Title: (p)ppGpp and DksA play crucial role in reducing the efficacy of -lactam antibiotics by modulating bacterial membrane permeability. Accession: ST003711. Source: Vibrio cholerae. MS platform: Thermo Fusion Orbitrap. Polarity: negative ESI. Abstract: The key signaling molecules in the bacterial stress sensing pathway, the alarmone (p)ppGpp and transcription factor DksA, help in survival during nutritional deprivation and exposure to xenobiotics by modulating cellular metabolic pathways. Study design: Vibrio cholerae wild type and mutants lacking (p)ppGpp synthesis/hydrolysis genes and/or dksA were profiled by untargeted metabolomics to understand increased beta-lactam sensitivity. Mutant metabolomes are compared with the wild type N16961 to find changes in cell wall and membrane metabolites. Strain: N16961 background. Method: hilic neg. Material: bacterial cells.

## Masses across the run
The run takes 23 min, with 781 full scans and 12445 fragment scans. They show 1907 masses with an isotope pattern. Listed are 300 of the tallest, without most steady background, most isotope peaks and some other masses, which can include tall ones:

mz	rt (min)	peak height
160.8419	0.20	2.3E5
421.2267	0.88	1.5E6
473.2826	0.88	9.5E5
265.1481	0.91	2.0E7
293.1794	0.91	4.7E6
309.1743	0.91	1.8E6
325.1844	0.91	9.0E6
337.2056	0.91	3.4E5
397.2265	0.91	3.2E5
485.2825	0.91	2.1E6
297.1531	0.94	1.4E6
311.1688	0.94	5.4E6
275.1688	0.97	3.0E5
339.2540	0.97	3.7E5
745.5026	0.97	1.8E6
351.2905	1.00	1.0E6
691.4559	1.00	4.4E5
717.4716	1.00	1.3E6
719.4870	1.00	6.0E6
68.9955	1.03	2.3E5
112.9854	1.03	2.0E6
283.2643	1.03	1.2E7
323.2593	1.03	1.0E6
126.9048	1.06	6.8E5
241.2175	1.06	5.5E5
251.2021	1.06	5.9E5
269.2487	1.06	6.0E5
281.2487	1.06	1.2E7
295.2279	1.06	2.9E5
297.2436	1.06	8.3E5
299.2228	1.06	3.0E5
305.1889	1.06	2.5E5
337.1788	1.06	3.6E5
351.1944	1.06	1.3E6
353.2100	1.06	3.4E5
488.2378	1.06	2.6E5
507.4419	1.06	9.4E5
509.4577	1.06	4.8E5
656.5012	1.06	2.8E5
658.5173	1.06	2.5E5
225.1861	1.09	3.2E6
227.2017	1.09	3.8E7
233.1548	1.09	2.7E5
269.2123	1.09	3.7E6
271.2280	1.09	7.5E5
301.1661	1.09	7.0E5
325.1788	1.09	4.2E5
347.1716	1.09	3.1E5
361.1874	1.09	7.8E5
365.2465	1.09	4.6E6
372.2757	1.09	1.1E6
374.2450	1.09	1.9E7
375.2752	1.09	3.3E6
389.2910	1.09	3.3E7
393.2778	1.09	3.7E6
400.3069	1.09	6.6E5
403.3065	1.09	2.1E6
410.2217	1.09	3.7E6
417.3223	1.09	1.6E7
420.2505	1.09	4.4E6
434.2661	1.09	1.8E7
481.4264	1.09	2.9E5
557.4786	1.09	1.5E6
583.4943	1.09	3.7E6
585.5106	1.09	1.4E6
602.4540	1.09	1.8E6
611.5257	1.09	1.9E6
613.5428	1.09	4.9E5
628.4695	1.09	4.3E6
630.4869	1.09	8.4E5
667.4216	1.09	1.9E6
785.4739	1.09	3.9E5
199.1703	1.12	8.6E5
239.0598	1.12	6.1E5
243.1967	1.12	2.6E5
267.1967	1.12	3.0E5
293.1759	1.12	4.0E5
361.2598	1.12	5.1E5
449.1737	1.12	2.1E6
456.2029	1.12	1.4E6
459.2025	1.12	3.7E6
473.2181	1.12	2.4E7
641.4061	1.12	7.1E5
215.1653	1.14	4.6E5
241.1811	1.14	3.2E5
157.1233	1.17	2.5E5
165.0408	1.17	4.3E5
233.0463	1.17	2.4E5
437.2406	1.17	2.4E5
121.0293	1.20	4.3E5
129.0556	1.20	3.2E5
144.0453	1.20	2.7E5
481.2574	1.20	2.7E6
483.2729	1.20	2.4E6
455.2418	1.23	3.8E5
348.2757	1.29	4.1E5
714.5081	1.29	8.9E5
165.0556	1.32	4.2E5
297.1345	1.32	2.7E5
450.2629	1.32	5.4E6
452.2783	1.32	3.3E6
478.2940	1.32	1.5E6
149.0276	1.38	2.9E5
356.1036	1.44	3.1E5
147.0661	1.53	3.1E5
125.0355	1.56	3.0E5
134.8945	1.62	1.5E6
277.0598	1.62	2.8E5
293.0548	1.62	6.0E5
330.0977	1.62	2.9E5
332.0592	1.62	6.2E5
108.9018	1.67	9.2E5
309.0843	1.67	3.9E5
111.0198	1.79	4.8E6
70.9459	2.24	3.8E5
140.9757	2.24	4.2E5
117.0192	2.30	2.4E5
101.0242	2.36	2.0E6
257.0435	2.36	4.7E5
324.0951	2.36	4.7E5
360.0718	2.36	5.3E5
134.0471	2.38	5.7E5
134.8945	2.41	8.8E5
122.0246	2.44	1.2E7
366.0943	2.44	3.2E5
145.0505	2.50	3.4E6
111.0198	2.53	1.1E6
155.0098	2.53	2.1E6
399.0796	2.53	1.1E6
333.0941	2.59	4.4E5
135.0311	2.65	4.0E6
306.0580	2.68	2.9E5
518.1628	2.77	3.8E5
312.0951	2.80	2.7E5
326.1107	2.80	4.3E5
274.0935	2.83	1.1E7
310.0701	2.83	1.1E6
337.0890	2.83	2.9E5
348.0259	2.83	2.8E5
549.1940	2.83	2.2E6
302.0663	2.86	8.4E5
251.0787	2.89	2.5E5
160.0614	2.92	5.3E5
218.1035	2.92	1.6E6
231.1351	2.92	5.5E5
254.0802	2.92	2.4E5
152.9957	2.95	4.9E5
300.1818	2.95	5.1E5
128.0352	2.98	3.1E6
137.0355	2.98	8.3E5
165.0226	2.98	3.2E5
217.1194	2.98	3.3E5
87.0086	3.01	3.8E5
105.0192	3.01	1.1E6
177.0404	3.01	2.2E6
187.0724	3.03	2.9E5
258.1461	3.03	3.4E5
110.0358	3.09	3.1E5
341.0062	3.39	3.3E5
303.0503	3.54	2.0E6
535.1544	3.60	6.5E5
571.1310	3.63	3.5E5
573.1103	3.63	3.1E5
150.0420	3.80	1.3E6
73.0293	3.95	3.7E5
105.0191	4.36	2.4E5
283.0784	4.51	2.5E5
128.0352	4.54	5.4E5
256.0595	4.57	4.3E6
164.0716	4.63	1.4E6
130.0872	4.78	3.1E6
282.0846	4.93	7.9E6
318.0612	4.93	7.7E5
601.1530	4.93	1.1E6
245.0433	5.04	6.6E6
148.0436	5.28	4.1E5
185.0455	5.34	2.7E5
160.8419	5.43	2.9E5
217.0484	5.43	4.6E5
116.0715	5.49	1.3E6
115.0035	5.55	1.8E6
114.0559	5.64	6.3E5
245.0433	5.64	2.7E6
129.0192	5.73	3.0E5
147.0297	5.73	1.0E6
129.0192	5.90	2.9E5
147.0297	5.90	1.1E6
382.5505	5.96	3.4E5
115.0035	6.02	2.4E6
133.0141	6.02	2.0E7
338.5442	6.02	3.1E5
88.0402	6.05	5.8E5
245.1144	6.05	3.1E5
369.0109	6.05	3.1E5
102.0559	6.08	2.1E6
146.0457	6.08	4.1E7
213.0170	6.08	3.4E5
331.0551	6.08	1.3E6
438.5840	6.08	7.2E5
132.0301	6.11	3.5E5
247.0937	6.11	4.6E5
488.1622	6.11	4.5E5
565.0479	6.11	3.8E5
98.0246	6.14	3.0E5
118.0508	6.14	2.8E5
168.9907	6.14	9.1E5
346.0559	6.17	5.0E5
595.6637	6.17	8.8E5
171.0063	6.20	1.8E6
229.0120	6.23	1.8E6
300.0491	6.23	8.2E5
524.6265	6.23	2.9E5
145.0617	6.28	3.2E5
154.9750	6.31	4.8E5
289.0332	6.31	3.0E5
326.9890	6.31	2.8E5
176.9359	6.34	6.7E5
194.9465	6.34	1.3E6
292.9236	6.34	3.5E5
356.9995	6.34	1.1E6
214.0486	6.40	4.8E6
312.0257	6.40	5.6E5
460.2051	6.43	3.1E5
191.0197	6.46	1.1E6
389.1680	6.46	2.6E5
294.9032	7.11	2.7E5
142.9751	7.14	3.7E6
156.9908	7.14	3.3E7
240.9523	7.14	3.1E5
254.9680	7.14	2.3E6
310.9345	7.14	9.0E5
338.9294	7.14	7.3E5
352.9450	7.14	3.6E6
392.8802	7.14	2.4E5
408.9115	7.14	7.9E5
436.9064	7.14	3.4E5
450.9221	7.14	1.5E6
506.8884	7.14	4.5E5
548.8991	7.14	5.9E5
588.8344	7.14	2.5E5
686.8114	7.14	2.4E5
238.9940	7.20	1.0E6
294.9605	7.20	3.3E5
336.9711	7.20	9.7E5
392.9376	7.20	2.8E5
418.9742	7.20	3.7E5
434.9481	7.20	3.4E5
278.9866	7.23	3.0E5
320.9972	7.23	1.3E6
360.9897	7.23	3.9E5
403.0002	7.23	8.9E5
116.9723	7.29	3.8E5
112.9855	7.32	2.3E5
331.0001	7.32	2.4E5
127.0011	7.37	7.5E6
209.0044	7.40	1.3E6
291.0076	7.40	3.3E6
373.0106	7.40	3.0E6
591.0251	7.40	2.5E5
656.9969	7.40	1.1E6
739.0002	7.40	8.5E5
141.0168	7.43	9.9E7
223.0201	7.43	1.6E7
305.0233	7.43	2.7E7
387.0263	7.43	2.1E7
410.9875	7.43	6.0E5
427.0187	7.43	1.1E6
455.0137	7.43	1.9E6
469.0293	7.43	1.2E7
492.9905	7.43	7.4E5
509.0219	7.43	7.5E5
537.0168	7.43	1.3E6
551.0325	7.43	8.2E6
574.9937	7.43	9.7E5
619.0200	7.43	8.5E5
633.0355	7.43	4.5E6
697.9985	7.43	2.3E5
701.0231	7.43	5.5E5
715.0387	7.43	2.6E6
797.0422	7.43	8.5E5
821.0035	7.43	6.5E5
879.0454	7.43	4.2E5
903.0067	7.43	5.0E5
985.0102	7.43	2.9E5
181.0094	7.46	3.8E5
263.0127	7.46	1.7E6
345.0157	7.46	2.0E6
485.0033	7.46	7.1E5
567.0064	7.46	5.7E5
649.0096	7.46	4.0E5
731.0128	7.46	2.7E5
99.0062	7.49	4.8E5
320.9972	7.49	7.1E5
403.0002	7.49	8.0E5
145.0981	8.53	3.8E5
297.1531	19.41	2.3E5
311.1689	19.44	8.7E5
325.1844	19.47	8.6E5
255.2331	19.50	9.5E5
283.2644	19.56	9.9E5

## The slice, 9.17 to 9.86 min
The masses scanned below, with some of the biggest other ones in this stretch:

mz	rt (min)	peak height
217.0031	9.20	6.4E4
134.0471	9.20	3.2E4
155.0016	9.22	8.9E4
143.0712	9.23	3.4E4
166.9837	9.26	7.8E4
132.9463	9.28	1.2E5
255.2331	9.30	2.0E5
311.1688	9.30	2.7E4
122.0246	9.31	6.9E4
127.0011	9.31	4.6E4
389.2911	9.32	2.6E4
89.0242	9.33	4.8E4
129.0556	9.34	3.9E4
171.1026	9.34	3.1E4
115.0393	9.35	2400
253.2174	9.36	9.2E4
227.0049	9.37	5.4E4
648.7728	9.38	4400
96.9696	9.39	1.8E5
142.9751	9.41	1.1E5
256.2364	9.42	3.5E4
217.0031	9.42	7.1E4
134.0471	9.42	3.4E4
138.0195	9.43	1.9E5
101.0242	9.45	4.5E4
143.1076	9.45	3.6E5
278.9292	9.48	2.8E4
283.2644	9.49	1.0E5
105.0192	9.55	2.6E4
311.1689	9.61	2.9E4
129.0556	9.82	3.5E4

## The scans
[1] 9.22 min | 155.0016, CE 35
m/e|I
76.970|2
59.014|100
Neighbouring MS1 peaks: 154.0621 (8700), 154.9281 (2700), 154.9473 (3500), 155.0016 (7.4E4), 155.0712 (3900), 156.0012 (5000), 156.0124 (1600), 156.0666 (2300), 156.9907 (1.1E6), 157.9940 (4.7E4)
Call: Ion formula probably C3H7O5S-. This spectrum alone may not be enough to confirm it. Estimated probability 0.84.
Peak assignments: m/z 59.014 C2H3O2-
Possible structures for C3H8O5S [M-H]- (probability): LLQ, O=S(=O)(O)CC(O)CO (45%); 2,2-dihydroxypropane-1-sulfonic acid, CC(O)(O)CS(=O)(=O)O (3%); not listed (52%)

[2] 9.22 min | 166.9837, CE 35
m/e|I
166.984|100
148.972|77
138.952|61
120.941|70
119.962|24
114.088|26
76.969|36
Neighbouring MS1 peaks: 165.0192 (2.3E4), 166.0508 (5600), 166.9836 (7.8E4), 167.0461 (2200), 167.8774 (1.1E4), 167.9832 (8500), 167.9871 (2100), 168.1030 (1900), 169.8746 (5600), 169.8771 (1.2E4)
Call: Likely inorganic or metal-containing ion. Estimated probability 0.80.

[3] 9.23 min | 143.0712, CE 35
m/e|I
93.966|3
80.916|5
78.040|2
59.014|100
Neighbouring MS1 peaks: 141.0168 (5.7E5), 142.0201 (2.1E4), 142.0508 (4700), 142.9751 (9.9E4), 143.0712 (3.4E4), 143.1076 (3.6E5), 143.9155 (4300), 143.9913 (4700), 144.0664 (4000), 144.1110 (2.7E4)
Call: Likely formula C7H12O3 ([M-H]-, ion C7H11O3-). Estimated probability 0.89. The spectrum may be mixed.
Peak assignments: m/z 59.014 C2H3O2-

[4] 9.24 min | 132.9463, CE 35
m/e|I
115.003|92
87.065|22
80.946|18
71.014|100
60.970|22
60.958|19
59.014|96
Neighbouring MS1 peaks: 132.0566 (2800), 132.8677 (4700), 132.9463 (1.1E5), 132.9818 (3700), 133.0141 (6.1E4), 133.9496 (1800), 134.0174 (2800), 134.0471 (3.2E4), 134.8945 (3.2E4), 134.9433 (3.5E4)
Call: Unknown.

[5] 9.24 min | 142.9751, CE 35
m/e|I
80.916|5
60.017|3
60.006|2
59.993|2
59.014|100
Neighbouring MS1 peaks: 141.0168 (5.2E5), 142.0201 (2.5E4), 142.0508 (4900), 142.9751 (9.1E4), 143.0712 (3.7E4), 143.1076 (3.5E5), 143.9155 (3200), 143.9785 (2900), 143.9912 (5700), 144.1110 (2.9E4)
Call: Ion formula probably C2H4ClO5-. Another ion of the same compound would help confirm this. Estimated probability 0.78. The spectrum may be mixed.

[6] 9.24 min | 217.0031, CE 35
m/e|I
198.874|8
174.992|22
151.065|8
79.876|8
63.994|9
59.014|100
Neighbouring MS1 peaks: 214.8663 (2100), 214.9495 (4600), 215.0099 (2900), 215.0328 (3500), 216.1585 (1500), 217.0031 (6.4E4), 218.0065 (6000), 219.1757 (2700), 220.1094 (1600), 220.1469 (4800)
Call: Tentative formulas, best first: C4H11O6P2-, score 0.19. Mass differences fit C2H2O to 174.992.

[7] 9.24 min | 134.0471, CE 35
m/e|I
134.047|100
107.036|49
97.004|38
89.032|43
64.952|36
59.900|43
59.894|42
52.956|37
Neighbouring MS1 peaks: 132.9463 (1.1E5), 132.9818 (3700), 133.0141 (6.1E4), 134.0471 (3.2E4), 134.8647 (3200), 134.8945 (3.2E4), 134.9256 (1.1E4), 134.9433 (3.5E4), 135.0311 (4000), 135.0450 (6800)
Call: Ion formula probably C5H4N5-. Some main peaks are unassigned, so the spectrum may be mixed.

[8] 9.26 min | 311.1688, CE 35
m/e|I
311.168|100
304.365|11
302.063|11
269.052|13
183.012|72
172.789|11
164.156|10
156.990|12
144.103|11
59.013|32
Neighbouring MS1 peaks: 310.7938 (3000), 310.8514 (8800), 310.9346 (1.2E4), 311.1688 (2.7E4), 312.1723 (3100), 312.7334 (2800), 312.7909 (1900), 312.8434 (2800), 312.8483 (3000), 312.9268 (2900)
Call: Ion formula probably C17H27O3S-. A better scan would help confirm this. Estimated probability 0.83.
Peak assignments: m/z 311.168 C17H27O3S- precursor; m/z 183.012 C8H7O3S-; m/z 59.013 C2H3O2-

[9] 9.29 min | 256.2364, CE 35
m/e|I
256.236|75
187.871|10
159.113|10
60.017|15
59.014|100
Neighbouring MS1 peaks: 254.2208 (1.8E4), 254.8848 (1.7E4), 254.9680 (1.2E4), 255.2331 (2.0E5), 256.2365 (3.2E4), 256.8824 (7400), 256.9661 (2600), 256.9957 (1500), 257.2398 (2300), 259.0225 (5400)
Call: Composition C16H31O2-; not identified further. The selected precursor is its M+1 isotope peak. Estimated probability 0.97.

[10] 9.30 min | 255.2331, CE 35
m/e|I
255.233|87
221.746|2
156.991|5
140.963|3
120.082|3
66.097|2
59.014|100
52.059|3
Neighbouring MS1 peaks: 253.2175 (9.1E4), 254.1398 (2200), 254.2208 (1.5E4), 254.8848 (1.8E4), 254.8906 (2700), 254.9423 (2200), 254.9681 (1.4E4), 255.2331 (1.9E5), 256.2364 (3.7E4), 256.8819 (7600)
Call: Likely formula C16H32O2 ([M-H]-, ion C16H31O2-). Estimated probability 0.74.
Peak assignments: m/z 255.233 C16H31O2- precursor; m/z 59.014 C2H3O2-
Possible structures for C16H32O2 [M-H]- (probability): Tetradecyl acetate, CCCCCCCCCCCCCCOC(C)=O (25%); tetradecan-2-yl acetate, CCCCCCCCCCCCC(C)OC(C)=O (5%); tetradecan-7-yl acetate, CCCCCCCC(CCCCCC)OC(C)=O (4%); tetradecan-6-yl acetate, CCCCCCCCC(CCCCC)OC(C)=O (3%); not listed (63%)

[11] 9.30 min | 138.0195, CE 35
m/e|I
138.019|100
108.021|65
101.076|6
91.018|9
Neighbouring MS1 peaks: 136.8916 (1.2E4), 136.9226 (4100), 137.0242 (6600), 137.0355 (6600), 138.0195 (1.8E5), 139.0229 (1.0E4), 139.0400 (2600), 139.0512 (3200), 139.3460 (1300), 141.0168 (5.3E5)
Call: Composition C6H4NO3-; not identified further.

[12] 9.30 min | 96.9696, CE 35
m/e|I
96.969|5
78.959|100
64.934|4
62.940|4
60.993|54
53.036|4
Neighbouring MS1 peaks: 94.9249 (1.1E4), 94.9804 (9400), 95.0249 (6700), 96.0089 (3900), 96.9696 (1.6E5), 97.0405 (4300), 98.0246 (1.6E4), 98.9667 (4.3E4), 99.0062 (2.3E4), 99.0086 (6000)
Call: Ion formula probably CH2ClO3-. A better scan would help confirm this. Estimated probability 0.83.
Peak assignments: m/z 96.969 CH2ClO3- precursor; m/z 78.959 CClO2-; m/z 60.993 CHO3-
Possible structures (probability): chloromethanetriol, OC(O)(O)Cl as [M-H]- (25%); Carbonic acid, O=C(O)O as [M+Cl]- (6%); not listed (69%)

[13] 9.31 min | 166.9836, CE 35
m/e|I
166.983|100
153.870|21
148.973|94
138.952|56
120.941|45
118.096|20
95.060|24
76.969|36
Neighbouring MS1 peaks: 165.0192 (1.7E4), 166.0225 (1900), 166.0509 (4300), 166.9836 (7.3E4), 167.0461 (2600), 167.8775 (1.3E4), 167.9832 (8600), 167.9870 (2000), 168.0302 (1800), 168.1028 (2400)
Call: Likely inorganic or metal-containing ion. Estimated probability 0.80.

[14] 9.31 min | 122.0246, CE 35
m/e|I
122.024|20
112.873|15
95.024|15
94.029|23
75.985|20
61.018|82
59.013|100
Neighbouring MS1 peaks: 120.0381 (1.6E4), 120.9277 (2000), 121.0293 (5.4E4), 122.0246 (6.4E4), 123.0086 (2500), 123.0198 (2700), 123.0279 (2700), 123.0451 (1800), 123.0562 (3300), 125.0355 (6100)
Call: Likely formula C6H5NO2 ([M-H]-, ion C6H4NO2-).

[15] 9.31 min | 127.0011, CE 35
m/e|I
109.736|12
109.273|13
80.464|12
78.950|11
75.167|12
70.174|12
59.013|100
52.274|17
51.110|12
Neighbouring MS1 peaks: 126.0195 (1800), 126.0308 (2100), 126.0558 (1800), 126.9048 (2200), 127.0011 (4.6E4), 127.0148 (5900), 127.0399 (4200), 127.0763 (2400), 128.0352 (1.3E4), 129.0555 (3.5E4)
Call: Composition C3H4NaO4-; not identified further. Another ion of the same compound would help confirm this. Some main peaks are unassigned, so the spectrum may be mixed.

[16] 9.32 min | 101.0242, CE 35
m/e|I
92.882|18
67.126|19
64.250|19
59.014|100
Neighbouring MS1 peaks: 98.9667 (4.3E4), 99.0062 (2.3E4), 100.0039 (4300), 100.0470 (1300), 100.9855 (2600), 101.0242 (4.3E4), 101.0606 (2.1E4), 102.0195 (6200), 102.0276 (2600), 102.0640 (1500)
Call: Likely formula C4H6O3 ([M-H]-, ion C4H5O3-). A better scan would help confirm this. Estimated probability 0.92.
Peak assignments: m/z 59.014 C2H3O2-

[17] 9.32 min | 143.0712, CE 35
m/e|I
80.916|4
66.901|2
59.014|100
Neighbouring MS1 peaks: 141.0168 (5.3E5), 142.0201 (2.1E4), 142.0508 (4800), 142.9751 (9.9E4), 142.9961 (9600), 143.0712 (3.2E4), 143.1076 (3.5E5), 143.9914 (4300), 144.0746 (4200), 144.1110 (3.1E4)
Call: Likely formula C7H12O3 ([M-H]-, ion C7H11O3-). Estimated probability 0.89. The spectrum may be mixed.
Peak assignments: m/z 59.014 C2H3O2-

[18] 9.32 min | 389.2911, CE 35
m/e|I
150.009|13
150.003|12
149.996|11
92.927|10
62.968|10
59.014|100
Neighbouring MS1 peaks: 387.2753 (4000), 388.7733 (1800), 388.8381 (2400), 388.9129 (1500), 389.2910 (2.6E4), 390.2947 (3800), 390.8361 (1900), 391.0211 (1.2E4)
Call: Composition C21H41O6-; not identified further. A better scan would help confirm this. Estimated probability 0.93.
Peak assignments: m/z 59.014 C2H3O2-

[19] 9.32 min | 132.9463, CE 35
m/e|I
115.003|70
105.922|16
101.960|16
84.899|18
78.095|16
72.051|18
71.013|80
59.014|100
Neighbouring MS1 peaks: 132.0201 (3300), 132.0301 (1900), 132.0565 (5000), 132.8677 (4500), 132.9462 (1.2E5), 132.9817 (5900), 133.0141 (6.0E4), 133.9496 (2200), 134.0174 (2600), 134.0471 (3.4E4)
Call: Not annotated.

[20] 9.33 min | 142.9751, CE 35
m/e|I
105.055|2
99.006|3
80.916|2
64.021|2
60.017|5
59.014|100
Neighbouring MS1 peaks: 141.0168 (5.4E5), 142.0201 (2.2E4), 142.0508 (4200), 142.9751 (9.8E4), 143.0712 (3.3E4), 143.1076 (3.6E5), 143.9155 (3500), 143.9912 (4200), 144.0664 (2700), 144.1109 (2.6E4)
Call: Ion formula probably C2H4ClO5-. Another ion of the same compound would help confirm this. Estimated probability 0.78. The spectrum may be mixed.

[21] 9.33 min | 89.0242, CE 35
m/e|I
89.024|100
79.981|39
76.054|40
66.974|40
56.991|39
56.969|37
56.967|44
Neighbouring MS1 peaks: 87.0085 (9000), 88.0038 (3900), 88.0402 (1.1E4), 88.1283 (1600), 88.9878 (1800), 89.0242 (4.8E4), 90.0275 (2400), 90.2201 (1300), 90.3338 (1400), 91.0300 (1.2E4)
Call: Composition C3H5O3-; not identified further. A better scan would help confirm this. Some main peaks are unassigned, so the spectrum may be mixed.

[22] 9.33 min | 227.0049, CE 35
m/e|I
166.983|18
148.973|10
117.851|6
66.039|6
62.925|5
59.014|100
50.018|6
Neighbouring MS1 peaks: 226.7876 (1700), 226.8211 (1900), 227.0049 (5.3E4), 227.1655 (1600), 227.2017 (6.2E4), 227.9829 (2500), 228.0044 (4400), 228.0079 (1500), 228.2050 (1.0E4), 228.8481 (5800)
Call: Tentative formulas, best first: C6H11O5S2-, score 0.27. The spectrum may be mixed.

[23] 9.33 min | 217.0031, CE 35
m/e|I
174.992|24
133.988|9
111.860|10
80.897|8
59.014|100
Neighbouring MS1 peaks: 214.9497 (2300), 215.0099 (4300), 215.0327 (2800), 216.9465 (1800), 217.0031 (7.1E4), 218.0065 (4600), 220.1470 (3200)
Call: Tentative formulas, best first: C4H11O6P2-, score 0.14. Mass differences fit C2H2O to 174.992.

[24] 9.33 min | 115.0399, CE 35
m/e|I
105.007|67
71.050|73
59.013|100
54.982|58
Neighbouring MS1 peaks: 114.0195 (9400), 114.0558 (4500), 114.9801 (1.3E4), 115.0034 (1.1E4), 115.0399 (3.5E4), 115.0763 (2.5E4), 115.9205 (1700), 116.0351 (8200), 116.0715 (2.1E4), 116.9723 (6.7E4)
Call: Likely formula C5H8O3 ([M-H]-, ion C5H7O3-). Estimated probability 0.83. The spectrum may be mixed.
Peak assignments: m/z 71.050 C4H7O-; m/z 59.013 C2H3O2-

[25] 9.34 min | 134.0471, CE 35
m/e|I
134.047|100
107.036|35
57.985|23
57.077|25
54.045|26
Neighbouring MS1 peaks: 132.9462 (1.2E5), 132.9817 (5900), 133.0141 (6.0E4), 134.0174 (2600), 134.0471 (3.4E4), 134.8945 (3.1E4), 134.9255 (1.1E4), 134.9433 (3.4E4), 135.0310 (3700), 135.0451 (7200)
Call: Composition C5H4N5-; not identified further.

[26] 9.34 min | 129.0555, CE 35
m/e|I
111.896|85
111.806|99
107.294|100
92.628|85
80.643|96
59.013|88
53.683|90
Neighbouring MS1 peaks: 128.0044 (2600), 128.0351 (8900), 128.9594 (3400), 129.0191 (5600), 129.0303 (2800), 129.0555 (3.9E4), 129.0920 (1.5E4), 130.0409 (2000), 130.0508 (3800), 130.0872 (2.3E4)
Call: Ion formula probably C6H9O3-. A better scan would help confirm this. Some main peaks are unassigned, so the spectrum may be mixed.

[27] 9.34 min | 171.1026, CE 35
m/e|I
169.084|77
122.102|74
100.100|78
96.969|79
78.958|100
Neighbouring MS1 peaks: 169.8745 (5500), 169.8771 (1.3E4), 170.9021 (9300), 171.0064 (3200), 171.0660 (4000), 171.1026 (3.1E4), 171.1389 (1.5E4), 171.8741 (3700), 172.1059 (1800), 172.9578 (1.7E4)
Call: Ion formula probably C9H15O3-. Some main peaks are unassigned, so the spectrum may be mixed. The spectrum may be mixed.

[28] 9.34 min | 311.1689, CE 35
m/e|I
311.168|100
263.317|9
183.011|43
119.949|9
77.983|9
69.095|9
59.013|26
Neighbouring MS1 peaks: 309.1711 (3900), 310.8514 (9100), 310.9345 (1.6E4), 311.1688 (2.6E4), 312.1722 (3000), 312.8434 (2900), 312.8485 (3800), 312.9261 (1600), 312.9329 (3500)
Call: Ion formula probably C17H27O3S-. A better scan would help confirm this. Estimated probability 0.86.
Peak assignments: m/z 311.168 C17H27O3S- precursor; m/z 183.011 C8H7O3S-; m/z 59.013 C2H3O2-

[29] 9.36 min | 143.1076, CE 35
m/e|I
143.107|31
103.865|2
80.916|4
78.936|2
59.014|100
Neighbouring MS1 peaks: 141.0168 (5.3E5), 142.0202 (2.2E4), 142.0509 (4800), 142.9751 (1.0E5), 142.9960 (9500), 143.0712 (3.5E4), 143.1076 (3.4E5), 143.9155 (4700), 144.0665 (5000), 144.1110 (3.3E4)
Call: Likely formula C8H16O2 ([M-H]-, ion C8H15O2-). Estimated probability 0.85.
Peak assignments: m/z 143.107 C8H15O2- precursor; m/z 59.014 C2H3O2-
Possible structures for C8H16O2 [M-H]- (probability): Hexyl acetate, CCCCCCOC(C)=O (25%); not listed (75%)

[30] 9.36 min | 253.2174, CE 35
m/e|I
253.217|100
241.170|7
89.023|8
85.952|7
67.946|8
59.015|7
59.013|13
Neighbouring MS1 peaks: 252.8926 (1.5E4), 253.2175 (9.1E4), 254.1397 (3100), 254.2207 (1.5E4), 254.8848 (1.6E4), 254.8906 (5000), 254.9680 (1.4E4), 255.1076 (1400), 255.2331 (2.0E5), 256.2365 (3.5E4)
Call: Ion formula probably C16H29O2-.

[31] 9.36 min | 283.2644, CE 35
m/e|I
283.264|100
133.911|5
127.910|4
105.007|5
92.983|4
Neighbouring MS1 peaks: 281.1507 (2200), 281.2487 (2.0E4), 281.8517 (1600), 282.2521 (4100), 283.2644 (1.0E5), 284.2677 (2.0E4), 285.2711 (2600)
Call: Ion formula probably C18H35O2-.

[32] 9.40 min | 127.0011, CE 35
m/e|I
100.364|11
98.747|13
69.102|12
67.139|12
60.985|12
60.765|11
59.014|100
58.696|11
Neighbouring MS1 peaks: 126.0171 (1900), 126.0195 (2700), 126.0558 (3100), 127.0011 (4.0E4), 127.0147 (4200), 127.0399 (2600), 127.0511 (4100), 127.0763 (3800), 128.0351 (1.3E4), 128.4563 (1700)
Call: Composition C3H4NaO4-; not identified further. Another ion of the same compound would help confirm this. Estimated probability 0.93.
Peak assignments: m/z 59.014 C2H3O2-

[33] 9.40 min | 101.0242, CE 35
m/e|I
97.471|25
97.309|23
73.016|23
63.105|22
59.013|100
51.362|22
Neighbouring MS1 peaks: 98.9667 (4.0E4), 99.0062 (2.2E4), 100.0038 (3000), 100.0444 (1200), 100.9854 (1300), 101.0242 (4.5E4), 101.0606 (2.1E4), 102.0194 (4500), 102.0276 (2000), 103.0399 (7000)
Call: Composition C4H5O3-; not identified further. A better scan would help confirm this. Some main peaks are unassigned, so the spectrum may be mixed.

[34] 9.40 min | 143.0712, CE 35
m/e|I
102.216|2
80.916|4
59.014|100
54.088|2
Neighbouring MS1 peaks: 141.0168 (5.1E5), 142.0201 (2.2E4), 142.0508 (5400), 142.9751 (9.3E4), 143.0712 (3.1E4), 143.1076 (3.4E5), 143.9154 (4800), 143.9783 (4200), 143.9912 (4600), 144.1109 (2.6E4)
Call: Likely formula C7H12O3 ([M-H]-, ion C7H11O3-). Estimated probability 0.70. The spectrum may be mixed.
Peak assignments: m/z 59.014 C2H3O2-

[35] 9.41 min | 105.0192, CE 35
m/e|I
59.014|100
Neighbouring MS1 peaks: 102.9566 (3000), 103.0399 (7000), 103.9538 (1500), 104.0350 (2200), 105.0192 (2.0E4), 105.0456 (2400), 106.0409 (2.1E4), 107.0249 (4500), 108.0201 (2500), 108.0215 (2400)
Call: Composition C3H5O4-; not identified further. A better scan would help confirm this. Estimated probability 0.98.
Peak assignments: m/z 59.014 C2H3O2-

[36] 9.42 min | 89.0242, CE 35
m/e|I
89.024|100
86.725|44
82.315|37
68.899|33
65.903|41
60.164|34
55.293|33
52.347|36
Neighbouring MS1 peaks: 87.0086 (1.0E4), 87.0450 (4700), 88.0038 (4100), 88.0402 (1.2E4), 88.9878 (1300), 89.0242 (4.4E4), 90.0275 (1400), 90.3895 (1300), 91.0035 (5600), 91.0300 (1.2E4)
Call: Ion formula probably C3H5O3-. A better scan would help confirm this. Some main peaks are unassigned, so the spectrum may be mixed.

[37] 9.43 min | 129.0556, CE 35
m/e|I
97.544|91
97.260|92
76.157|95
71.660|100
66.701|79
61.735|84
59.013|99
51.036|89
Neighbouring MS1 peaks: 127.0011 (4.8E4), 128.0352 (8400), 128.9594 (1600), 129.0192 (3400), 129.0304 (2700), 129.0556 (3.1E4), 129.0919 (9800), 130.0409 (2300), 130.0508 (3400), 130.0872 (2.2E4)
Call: Ion formula probably C6H9O3-. A better scan would help confirm this. Some main peaks are unassigned, so the spectrum may be mixed.

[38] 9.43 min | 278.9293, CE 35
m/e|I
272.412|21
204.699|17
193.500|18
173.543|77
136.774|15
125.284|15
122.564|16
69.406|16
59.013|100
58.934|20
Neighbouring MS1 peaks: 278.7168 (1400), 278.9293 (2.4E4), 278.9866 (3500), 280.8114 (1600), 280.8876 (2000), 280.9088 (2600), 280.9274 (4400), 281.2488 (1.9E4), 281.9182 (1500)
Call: Probably not a sample metabolite as such: salt cluster ion, C4H6O8ClNaK-. A better scan would help confirm this. Estimated probability 0.94.

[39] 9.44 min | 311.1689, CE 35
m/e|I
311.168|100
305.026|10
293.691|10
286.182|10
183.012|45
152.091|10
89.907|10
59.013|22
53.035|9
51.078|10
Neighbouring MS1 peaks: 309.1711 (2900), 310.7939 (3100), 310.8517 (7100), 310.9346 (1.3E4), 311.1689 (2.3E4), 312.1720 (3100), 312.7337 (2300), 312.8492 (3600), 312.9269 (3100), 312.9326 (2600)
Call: Ion formula probably C17H27O3S-. A better scan would help confirm this.

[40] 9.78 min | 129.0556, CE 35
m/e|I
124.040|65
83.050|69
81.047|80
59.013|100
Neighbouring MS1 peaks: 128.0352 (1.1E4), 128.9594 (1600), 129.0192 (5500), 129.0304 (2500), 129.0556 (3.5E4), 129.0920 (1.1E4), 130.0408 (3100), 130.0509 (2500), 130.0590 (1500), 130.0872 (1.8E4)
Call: Composition C6H9O3-; not identified further. Estimated probability 0.98.
Peak assignments: m/z 83.050 C5H7O-; m/z 59.013 C2H3O2-

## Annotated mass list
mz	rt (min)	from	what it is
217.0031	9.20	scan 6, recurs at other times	unlabelled (perhaps background, or a peak's tail)
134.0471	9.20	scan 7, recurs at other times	tentatively C5H4N5- (the spectrum may be mixed) (perhaps background, or a peak's tail)
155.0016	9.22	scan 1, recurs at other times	tentatively C3H7O5S- (perhaps background, or a peak's tail)
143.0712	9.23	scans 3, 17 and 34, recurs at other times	probably C7H12O3 [M-H]- (the spectrum may be mixed) (perhaps background, or a peak's tail)
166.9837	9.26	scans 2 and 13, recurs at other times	probably an inorganic or metal-containing ion (perhaps background, or a peak's tail)
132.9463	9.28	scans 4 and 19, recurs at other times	unlabelled (perhaps background, or a peak's tail)
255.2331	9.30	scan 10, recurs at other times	probably C16H32O2 [M-H]- (perhaps background, or a peak's tail)
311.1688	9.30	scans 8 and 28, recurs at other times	tentatively C17H27O3S- (perhaps background, or a peak's tail)
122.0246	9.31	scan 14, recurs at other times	probably C6H5NO2 [M-H]- (perhaps background, or a peak's tail)
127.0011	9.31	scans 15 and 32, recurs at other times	probably C3H4NaO4- (the spectrum may be mixed) (perhaps background, or a peak's tail)
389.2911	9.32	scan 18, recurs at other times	probably C21H41O6- (perhaps background, or a peak's tail)
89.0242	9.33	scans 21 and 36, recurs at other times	probably C3H5O3- (the spectrum may be mixed) (perhaps background, or a peak's tail)
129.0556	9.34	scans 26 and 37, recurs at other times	tentatively C6H9O3- (the spectrum may be mixed) (perhaps background, or a peak's tail)
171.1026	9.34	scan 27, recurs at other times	tentatively C9H15O3- (the spectrum may be mixed) (perhaps background, or a peak's tail)
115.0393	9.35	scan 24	probably C5H8O3 [M-H]- (the spectrum may be mixed)
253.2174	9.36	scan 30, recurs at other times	tentatively C16H29O2- (perhaps background, or a peak's tail)
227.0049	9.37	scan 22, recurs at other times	unlabelled (perhaps background, or a peak's tail)
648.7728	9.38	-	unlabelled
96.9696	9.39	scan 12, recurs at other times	tentatively CH2ClO3- (perhaps background, or a peak's tail)
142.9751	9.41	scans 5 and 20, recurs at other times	tentatively C2H4ClO5- (the spectrum may be mixed) (perhaps background, or a peak's tail)
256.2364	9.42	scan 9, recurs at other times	perhaps an isotope peak of C16H31O2- (perhaps background, or a peak's tail)
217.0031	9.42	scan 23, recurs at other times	unlabelled (perhaps background, or a peak's tail)
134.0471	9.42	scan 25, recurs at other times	probably C5H4N5- (perhaps background, or a peak's tail)
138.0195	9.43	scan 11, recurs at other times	probably C6H4NO3- (perhaps background, or a peak's tail)
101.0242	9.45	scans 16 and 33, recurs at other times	probably C4H6O3 [M-H]- (perhaps background, or a peak's tail)
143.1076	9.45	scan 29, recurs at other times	probably C8H16O2 [M-H]- (perhaps background, or a peak's tail)
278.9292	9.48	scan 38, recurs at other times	probably a salt cluster ion (perhaps background, or a peak's tail)
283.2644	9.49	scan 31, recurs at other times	tentatively C18H35O2- (perhaps background, or a peak's tail)
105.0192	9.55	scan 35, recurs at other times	probably C3H5O4- (perhaps background, or a peak's tail)
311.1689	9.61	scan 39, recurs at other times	tentatively C17H27O3S- (perhaps background, or a peak's tail)
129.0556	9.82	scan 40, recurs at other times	C6H9O3- (perhaps background, or a peak's tail)